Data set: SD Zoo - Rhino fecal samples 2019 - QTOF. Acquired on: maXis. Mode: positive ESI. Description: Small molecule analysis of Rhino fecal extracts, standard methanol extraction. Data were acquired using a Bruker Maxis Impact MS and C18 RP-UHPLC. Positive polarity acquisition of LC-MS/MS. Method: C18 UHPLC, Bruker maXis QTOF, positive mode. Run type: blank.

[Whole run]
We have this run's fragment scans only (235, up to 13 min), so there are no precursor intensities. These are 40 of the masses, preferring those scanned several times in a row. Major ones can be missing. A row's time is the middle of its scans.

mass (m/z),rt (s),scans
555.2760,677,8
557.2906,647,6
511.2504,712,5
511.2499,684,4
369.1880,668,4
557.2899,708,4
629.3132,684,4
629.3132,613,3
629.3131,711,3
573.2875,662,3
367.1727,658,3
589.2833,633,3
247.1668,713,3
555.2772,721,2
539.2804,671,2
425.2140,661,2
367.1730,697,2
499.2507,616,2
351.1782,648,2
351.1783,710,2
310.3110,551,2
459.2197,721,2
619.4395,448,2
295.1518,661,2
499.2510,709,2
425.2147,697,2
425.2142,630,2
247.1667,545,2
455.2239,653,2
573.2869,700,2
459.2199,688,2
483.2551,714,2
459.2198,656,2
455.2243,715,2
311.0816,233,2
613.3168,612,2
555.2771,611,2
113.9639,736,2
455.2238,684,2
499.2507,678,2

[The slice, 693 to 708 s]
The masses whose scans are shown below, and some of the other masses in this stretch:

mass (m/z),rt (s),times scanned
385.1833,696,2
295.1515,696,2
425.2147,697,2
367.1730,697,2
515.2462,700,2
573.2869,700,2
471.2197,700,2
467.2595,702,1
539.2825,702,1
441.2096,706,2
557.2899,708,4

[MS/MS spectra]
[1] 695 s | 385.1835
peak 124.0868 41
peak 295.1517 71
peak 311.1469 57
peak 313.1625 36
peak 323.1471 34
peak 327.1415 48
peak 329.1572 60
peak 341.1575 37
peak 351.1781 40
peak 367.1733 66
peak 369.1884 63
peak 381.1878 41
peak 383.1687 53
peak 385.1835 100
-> Tentative composition C17H30NaO8+.
Peaks: m/z 367.1733 C17H28NaO7+ | m/z 385.1835 precursor

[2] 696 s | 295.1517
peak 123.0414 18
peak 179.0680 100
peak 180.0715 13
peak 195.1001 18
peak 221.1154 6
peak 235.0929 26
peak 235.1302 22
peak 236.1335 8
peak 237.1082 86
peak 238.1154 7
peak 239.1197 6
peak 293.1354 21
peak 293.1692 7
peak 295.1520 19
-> Tentative composition C14H24NaO5+.
Peaks: m/z 221.1154 C11H18NaO3+ | m/z 235.0929 C11H16NaO4+
Possible structures for C14H24O5 [M+Na]+ (probability): 1,2-bis[(4S)-2,2-dimethyl-1,3-dioxolan-4-yl]but-3-en-2-ol, C=CC(O)(CC1COC(C)(C)O1)C1COC(C)(C)O1 (16%) | not listed (84%)

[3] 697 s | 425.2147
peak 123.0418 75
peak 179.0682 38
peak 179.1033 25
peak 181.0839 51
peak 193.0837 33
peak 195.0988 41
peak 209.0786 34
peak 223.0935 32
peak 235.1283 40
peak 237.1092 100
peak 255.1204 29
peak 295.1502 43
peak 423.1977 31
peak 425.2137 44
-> Likely formula C20H34O8 ([M+Na]+, ion C20H34NaO8+).
Peaks: m/z 179.1033 C9H16NaO2+ | m/z 425.2137 precursor

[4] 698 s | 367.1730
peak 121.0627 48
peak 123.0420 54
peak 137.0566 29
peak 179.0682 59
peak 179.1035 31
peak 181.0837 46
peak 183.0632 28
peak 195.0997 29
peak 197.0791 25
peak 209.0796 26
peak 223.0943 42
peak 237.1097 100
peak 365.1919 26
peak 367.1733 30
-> Likely formula C17H28O7 ([M+Na]+, ion C17H28NaO7+). This scan alone may not settle the call.
Peaks: m/z 179.1035 C9H16NaO2+ | m/z 367.1733 precursor

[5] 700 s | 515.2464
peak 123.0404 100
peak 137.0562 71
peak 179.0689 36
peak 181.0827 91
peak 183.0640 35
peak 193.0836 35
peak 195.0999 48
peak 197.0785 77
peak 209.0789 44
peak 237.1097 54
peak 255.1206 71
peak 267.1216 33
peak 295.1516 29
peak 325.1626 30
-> Tentative composition C21H35N6O9+. The call may need more than this one scan.

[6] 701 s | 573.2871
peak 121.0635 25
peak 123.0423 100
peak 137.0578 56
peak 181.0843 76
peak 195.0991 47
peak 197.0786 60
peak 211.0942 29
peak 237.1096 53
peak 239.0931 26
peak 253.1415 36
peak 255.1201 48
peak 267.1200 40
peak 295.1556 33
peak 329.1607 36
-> Tentative formulas, best first: C26H46NaO12+ 0.11. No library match.

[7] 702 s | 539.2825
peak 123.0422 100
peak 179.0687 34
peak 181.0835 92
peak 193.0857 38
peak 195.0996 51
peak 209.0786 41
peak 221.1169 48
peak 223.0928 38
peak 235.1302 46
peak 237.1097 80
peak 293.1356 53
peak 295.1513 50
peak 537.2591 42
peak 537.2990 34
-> Tentative formulas, best first: C26H44NaO10+ 0.13. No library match.

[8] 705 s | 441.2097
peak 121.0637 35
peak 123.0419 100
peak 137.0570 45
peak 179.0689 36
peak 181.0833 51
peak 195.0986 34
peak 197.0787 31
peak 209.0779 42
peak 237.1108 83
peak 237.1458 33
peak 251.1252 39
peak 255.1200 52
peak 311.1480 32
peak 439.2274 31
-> Likely formula C20H34O9 ([M+Na]+, ion C20H34NaO9+). This scan alone may not settle the call.
Peaks: m/z 237.1458 C12H22NaO3+ | m/z 251.1252 C12H20NaO4+

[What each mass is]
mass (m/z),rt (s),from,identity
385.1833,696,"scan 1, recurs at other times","tentatively C17H30NaO8+ (perhaps background, or a peak's tail)"
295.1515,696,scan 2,tentatively C14H24NaO5+
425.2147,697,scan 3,probably C20H34O8 [M+Na]+
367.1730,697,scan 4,probably C17H28O7 [M+Na]+
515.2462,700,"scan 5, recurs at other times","tentatively C21H35N6O9+ (perhaps background, or a peak's tail)"
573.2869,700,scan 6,not assigned
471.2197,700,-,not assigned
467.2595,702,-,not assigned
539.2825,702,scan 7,not assigned
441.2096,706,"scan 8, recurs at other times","probably C20H34O9 [M+Na]+ (perhaps background, or a peak's tail)"
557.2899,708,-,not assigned